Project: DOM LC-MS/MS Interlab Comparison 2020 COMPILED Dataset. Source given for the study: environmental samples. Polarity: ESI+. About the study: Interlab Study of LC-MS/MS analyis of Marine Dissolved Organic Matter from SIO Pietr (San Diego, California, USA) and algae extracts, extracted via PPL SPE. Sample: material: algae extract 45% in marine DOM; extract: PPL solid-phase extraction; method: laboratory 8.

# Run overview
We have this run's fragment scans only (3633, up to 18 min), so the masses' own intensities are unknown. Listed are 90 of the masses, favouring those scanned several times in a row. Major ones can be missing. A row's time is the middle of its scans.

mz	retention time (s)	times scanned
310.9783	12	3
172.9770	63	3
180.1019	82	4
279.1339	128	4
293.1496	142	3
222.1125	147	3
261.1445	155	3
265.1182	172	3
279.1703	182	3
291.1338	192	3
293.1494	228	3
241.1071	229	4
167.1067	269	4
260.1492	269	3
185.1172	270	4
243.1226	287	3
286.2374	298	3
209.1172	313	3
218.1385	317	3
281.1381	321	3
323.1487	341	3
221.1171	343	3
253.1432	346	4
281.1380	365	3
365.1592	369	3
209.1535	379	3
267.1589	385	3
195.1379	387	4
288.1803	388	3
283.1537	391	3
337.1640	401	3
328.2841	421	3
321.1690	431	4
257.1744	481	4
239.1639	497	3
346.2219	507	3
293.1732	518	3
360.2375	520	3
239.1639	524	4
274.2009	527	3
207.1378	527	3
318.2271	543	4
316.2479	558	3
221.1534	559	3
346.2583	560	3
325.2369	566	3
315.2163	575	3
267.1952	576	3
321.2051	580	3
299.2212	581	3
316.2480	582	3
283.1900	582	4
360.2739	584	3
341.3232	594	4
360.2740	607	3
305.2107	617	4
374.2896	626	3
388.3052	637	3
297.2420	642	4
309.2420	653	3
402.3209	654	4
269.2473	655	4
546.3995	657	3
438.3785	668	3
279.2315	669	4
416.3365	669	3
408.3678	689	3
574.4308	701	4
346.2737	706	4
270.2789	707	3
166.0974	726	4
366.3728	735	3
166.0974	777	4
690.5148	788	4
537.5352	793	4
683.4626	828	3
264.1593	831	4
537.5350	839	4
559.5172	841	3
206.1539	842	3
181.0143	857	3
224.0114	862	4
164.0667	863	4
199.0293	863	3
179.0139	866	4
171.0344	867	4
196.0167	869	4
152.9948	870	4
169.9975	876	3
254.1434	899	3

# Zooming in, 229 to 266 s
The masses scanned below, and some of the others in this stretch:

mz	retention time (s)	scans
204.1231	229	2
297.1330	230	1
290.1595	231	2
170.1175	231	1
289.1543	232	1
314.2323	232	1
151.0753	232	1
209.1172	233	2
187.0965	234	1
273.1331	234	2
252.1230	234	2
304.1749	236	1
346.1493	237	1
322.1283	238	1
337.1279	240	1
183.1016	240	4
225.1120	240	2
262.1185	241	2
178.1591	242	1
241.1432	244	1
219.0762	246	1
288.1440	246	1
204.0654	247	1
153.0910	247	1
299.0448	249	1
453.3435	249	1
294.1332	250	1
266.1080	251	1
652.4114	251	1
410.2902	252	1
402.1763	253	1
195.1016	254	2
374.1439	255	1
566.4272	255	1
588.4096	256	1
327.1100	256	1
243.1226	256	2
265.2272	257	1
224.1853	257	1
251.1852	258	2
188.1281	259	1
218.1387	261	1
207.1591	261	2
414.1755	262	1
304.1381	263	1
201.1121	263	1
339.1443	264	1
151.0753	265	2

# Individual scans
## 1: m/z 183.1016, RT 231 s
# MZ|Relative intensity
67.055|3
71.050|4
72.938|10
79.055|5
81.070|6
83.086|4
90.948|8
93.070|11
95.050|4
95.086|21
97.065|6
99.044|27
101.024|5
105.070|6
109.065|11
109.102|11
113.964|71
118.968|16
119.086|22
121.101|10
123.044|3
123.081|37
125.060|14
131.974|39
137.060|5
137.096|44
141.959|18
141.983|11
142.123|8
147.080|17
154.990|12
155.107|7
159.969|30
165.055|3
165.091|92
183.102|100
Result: C10H15O3+; most likely C10H14O3 as [M+H]+. No structure assigned.
Fragment ions:
71.050 C4H7O+
79.055 C6H7+
81.070 C6H9+
83.086 C6H11+
93.070 C7H9+ (loss of C3H6O3)
95.050 C6H7O+ (loss of C4H8O2)
95.086 C7H11+ (loss of C3H4O3)
97.065 C6H9O+ (loss of C4H6O2)
99.044 C5H7O2+ (loss of C5H8O)
101.024 C4H5O3+ (loss of C6H10)
105.070 C8H9+ (loss of C2H6O3)
109.065 C7H9O+ (loss of C3H6O2)
109.102 C8H13+ (loss of C2H2O3)
119.086 C9H11+ (loss of CH2O2 + H2O)
121.101 C9H13+ (loss of CH2O3)
123.081 C8H11O+ (loss of C2H4O2)
125.060 C7H9O2+ (loss of C3H6O)
137.060 C8H9O2+ (loss of C2H6O)
137.096 C9H13O+ (loss of CH2O2)
147.080 C10H11O+ (loss of 2 H2O)
155.107 C9H15O2+ (loss of CO)
165.091 C10H13O2+ (loss of H2O)
183.102 C10H15O3+ (precursor)

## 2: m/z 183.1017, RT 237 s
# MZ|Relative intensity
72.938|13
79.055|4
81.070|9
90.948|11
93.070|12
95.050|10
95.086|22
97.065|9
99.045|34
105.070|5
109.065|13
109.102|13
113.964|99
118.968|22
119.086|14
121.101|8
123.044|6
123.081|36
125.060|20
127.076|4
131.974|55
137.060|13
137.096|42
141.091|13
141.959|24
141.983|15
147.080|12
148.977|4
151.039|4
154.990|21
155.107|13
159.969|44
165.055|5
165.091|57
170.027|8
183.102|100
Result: C10H15O3+; most likely C10H14O3 as [M+H]+. No structure assigned. A better scan would help confirm this.
Fragment ions:
81.070 C6H9+
93.070 C7H9+ (loss of C3H6O3)
95.050 C6H7O+ (loss of C4H8O2)
95.086 C7H11+ (loss of C3H4O3)
97.065 C6H9O+ (loss of C4H6O2)
99.045 C5H7O2+ (loss of C5H8O)
105.070 C8H9+ (loss of C2H6O3)
109.065 C7H9O+ (loss of C3H6O2)
109.102 C8H13+ (loss of C2H2O3)
119.086 C9H11+ (loss of CH2O2 + H2O)
121.101 C9H13+ (loss of CH2O3)
123.044 C7H7O2+ (loss of C3H8O)
123.081 C8H11O+ (loss of C2H4O2)
125.060 C7H9O2+ (loss of C3H6O)
127.076 C7H11O2+ (loss of C3H4O)
137.060 C8H9O2+ (loss of C2H6O)
137.096 C9H13O+ (loss of CH2O2)
141.091 C8H13O2+ (loss of C2H2O)
147.080 C10H11O+ (loss of 2 H2O)
155.107 C9H15O2+ (loss of CO)
165.091 C10H13O2+ (loss of H2O)
183.102 C10H15O3+ (precursor)

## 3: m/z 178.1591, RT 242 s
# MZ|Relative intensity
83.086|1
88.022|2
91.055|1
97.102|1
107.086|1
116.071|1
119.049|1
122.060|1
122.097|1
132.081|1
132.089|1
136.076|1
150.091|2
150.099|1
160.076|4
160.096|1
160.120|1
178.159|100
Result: Ion formula probably C12H20N+.

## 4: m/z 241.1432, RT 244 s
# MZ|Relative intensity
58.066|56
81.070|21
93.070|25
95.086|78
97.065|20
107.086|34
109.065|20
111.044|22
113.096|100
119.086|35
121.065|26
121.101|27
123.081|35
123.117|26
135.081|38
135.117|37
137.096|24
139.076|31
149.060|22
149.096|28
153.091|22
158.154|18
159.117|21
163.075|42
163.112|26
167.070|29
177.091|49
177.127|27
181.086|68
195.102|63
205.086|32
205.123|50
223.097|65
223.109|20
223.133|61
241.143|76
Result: C13H21O4+; most likely C13H20O4 as [M+H]+. No structure assigned.
Fragment ions:
81.070 C6H9+
93.070 C7H9+
95.086 C7H11+
97.065 C6H9O+
107.086 C8H11+
109.065 C7H9O+
111.044 C6H7O2+
113.096 C7H13O+
119.086 C9H11+
121.065 C8H9O+
121.101 C9H13+
123.081 C8H11O+
123.117 C9H15+
135.081 C9H11O+
135.117 C10H15+
137.096 C9H13O+
139.076 C8H11O2+
149.096 C10H13O+ (loss of C3H8O3)
153.091 C9H13O2+ (loss of C4H8O2)
159.117 C12H15+
163.075 C10H11O2+
163.112 C11H15O+ (loss of C2H6O3)
167.070 C9H11O3+ (loss of C4H10O)
177.091 C11H13O2+
177.127 C12H17O+ (loss of CH2O2 + H2O)
181.086 C10H13O3+ (loss of C3H8O)
195.102 C11H15O3+ (loss of C2H6O)
205.123 C13H17O2+ (loss of 2 H2O)
223.133 C13H19O3+ (loss of H2O)
241.143 C13H21O4+ (precursor)

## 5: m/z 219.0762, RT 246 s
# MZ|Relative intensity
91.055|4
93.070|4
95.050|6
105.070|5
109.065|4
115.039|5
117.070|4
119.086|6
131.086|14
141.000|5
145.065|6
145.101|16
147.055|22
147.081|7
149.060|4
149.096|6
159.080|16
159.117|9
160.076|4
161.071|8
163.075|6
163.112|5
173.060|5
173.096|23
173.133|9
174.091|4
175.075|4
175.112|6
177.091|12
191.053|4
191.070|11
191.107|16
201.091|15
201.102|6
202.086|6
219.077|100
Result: Ion formula probably C11H11N2O3+.

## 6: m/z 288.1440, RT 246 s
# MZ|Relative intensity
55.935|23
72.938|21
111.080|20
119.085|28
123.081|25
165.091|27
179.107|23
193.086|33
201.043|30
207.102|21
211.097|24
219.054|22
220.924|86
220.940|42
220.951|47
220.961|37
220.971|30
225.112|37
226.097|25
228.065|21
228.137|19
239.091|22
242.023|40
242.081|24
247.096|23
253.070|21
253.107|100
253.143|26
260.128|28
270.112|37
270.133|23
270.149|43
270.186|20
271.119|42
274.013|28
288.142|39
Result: Ion formula C13H22NO6+; adduct and structure open.

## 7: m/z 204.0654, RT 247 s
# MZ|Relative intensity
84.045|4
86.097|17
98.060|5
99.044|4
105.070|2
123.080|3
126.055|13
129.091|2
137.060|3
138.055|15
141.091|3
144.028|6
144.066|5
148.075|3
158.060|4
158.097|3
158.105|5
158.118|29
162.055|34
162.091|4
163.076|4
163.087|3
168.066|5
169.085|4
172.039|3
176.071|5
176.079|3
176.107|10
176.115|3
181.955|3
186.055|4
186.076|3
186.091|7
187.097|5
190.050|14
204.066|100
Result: C11H10NO3+; most likely C11H9NO3 as [M+H]+. No structure assigned.

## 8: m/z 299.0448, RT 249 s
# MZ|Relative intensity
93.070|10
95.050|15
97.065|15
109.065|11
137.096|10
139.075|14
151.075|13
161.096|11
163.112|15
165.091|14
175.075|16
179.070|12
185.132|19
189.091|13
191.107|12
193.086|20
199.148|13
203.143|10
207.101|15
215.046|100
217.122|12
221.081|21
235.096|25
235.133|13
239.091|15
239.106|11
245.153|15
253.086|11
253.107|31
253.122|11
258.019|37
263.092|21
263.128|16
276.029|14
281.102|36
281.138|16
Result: Low-mass fragments fit 109.065 C7H9O+, 97.065 C6H9O+, 95.050 C6H7O+, 93.070 C7H9+.

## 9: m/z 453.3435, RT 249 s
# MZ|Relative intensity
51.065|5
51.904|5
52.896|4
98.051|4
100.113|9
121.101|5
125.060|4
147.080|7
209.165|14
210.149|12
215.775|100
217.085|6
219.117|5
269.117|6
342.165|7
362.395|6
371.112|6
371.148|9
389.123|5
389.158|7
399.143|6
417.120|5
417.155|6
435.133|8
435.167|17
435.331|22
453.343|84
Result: Ion formula C24H45N4O4+; adduct and structure open. A better scan would help confirm this.

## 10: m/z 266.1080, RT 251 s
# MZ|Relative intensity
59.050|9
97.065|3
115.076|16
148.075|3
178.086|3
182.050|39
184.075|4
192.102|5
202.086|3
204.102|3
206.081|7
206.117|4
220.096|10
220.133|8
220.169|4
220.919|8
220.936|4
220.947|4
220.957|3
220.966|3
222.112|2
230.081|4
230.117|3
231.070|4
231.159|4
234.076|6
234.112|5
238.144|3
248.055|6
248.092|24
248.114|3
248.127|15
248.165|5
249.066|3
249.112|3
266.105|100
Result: Low-mass fragments fit 59.050 C3H7O+.

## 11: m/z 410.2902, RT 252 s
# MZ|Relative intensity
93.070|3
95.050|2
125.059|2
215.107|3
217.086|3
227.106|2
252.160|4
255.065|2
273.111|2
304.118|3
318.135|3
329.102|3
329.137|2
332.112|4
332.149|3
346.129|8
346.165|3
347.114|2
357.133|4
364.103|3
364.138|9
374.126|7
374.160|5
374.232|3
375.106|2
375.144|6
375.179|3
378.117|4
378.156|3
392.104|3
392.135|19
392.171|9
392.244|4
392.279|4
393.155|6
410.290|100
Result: Low-mass fragments fit 95.050 C6H7O+, 93.070 C7H9+.

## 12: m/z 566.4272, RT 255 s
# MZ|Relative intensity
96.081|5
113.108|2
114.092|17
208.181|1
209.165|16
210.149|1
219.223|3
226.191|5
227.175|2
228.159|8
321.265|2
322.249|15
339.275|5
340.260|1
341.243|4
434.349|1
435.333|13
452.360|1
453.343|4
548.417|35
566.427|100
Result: Tentatively O=C1CCCCCNC(=O)CCCCCNC(=O)CCCCCNC(=O)CCCCCNC(=O)CCCCCN1 (C30H55N5O5, [M+H]+).
Fragment ions:
96.081 C6H10N+
113.108 C6H13N2+
114.092 C6H12NO+
209.165 C12H21N2O+
226.191 C12H24N3O+
227.175 C12H23N2O2+
228.159 C12H22NO3+
322.249 C18H32N3O2+
339.275 C18H35N4O2+
341.243 C18H33N2O4+
435.333 C24H43N4O3+
452.360 C24H46N5O3+
453.343 C24H45N4O4+
548.417 C30H54N5O4+ (loss of H2O)
566.427 C30H56N5O5+ (precursor)
Candidates for C30H55N5O5 [M+H]+, with the chance of each:
O=C1CCCCCNC(=O)CCCCCNC(=O)CCCCCNC(=O)CCCCCNC(=O)CCCCCN1 58%
none of these 42%

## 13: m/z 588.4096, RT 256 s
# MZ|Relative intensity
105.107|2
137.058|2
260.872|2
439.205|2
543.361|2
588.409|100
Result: Elutes with scan 12, and the two masses fit one molecule, C30H55N5O5, as [M+H]+ there and [M+Na]+ here. That would make the ion C30H55N5NaO5+.

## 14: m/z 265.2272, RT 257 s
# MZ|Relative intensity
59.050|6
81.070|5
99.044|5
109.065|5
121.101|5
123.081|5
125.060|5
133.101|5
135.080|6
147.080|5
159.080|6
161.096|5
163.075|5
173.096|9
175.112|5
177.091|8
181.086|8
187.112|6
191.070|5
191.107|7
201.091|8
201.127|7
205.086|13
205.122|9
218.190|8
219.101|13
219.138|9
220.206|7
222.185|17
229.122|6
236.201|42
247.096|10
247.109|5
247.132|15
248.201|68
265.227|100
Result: Ion formula probably C16H29N2O+.
Fragment ions:
59.050 C3H7O+
81.070 C6H9+
109.065 C7H9O+
121.101 C9H13+
123.081 C8H11O+
133.101 C10H13+
135.080 C9H11O+
218.190 C15H24N+ (loss of CH5NO)
220.206 C15H26N+ (loss of CH3NO)
222.185 C14H24NO+ (loss of C2H5N)
236.201 C15H26NO+ (loss of CH3N)
248.201 C16H26NO+ (loss of NH3)
265.227 C16H29N2O+ (precursor)

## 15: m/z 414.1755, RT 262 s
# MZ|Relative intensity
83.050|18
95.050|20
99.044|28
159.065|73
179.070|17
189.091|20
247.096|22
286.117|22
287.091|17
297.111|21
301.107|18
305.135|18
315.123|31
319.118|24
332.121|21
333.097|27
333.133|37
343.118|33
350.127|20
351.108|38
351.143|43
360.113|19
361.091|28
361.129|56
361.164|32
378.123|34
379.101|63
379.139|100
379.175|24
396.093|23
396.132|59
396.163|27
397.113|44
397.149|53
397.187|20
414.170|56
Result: Mass differences fit H2O + NH3 to 379.139. Low-mass fragments fit 99.044 C5H7O2+, 95.050 C6H7O+, 83.050 C5H7O+.

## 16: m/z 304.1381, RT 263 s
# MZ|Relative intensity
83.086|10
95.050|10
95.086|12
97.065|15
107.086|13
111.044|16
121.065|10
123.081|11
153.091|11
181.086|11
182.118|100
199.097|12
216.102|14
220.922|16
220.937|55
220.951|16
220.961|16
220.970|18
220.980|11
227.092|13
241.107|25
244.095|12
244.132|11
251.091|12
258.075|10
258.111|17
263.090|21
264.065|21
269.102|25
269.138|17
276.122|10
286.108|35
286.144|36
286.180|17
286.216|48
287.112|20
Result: Mass differences fit NH3 to 287.112, H2O + NH3 to 269.102. Low-mass fragments fit 123.081 C8H11O+, 121.065 C8H9O+, 111.044 C6H7O2+, 107.086 C8H11+, 97.065 C6H9O+, 95.086 C7H11+, 95.050 C6H7O+, 83.086 C6H11+.

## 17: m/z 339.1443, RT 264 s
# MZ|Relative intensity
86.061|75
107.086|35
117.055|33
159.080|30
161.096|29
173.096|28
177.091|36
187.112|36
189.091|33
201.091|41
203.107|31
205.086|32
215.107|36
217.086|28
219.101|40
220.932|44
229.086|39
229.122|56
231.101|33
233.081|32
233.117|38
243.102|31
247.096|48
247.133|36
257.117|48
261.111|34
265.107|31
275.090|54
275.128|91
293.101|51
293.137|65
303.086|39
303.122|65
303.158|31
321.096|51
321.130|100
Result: Mass differences fit C6H12O6 to 159.080. Low-mass fragments fit 117.055 C5H9O3+, 107.086 C8H11+, 86.061 C4H8NO+.

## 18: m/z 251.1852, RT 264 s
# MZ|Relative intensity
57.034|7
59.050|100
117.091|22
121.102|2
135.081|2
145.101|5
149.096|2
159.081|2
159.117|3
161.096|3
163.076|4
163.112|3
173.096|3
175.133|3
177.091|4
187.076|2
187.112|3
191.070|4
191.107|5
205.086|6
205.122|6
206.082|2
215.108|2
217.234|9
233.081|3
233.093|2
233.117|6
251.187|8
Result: C12H27O5+; most likely C12H26O5 as [M+H]+. No structure assigned. A better scan would help confirm this.
Fragment ions:
57.034 C3H5O+
59.050 C3H7O+
117.091 C6H13O2+
251.187 C12H27O5+ (precursor)
Candidates for C12H26O5 [M+H]+, with the chance of each:
Tetrapropylene glycol, CC(O)COC(C)COC(C)COC(C)CO 47%
CC(O)COC(C)COCC(C)OCC(C)O 5%
1-[2-[2-(2-hydroxypropoxy)propoxy]propoxy]propan-2-ol, CC(O)COCC(C)OCC(C)OCC(C)O 5%
CC(O)COCC(C)OC(C)COCC(C)O 4%
none of these 39%

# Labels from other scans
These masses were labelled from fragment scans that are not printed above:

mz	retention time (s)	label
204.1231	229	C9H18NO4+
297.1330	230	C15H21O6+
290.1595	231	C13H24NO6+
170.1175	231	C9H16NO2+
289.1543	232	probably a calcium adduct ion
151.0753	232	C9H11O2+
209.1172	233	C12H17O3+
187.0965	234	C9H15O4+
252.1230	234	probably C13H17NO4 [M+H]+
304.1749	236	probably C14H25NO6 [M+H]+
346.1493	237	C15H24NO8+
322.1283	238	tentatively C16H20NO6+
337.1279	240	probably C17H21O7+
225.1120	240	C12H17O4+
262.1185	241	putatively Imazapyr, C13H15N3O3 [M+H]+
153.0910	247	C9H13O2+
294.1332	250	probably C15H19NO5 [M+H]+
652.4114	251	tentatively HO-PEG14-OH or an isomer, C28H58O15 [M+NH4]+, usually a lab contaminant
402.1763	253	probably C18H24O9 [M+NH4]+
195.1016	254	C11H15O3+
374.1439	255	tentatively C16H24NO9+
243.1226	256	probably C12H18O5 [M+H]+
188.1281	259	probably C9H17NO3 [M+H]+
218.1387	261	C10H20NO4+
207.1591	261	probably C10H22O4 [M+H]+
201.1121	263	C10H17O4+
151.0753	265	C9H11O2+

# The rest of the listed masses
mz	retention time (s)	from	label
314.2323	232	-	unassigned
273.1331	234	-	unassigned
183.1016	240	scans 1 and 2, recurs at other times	probably C10H14O3 [M+H]+ (perhaps background, or a peak's tail)
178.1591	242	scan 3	tentatively C12H20N+
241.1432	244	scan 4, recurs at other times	probably C13H20O4 [M+H]+ (perhaps background, or a peak's tail)
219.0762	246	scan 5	tentatively C11H11N2O3+
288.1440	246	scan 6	probably C13H22NO6+
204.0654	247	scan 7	probably C11H9NO3 [M+H]+
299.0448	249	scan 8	unassigned
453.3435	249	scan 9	probably C24H45N4O4+
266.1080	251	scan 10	unassigned
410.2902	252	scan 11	unassigned
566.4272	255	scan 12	tentatively O=C1CCCCCNC(=O)CCCCCNC(=O)CCCCCNC(=O)CCCCCNC(=O)CCCCCN1, C30H55N5O5 [M+H]+, usually a lab contaminant
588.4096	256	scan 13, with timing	probably [M+Na]+ of the molecule that gives 566.4272 (C30H55N5O5), usually a lab contaminant
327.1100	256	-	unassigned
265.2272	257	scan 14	tentatively C16H29N2O+
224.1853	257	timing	probably [M+NH4]+ of the molecule that gives 207.1591 (C10H22O4)
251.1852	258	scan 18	probably C12H26O5 [M+H]+
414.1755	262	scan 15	unassigned
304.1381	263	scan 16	unassigned
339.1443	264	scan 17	unassigned

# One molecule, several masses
- At 255 s, 2 masses probably come from one molecule, tentatively O=C1CCCCCNC(=O)CCCCCNC(=O)CCCCCNC(=O)CCCCCNC(=O)CCCCCN1 (C30H55N5O5), usually a lab contaminant: 566.4272 [M+H]+ and 588.4096 [M+Na]+.
- At 261 s, 2 masses probably come from one molecule, C10H22O4: 207.1591 [M+H]+ and 224.1853 [M+NH4]+.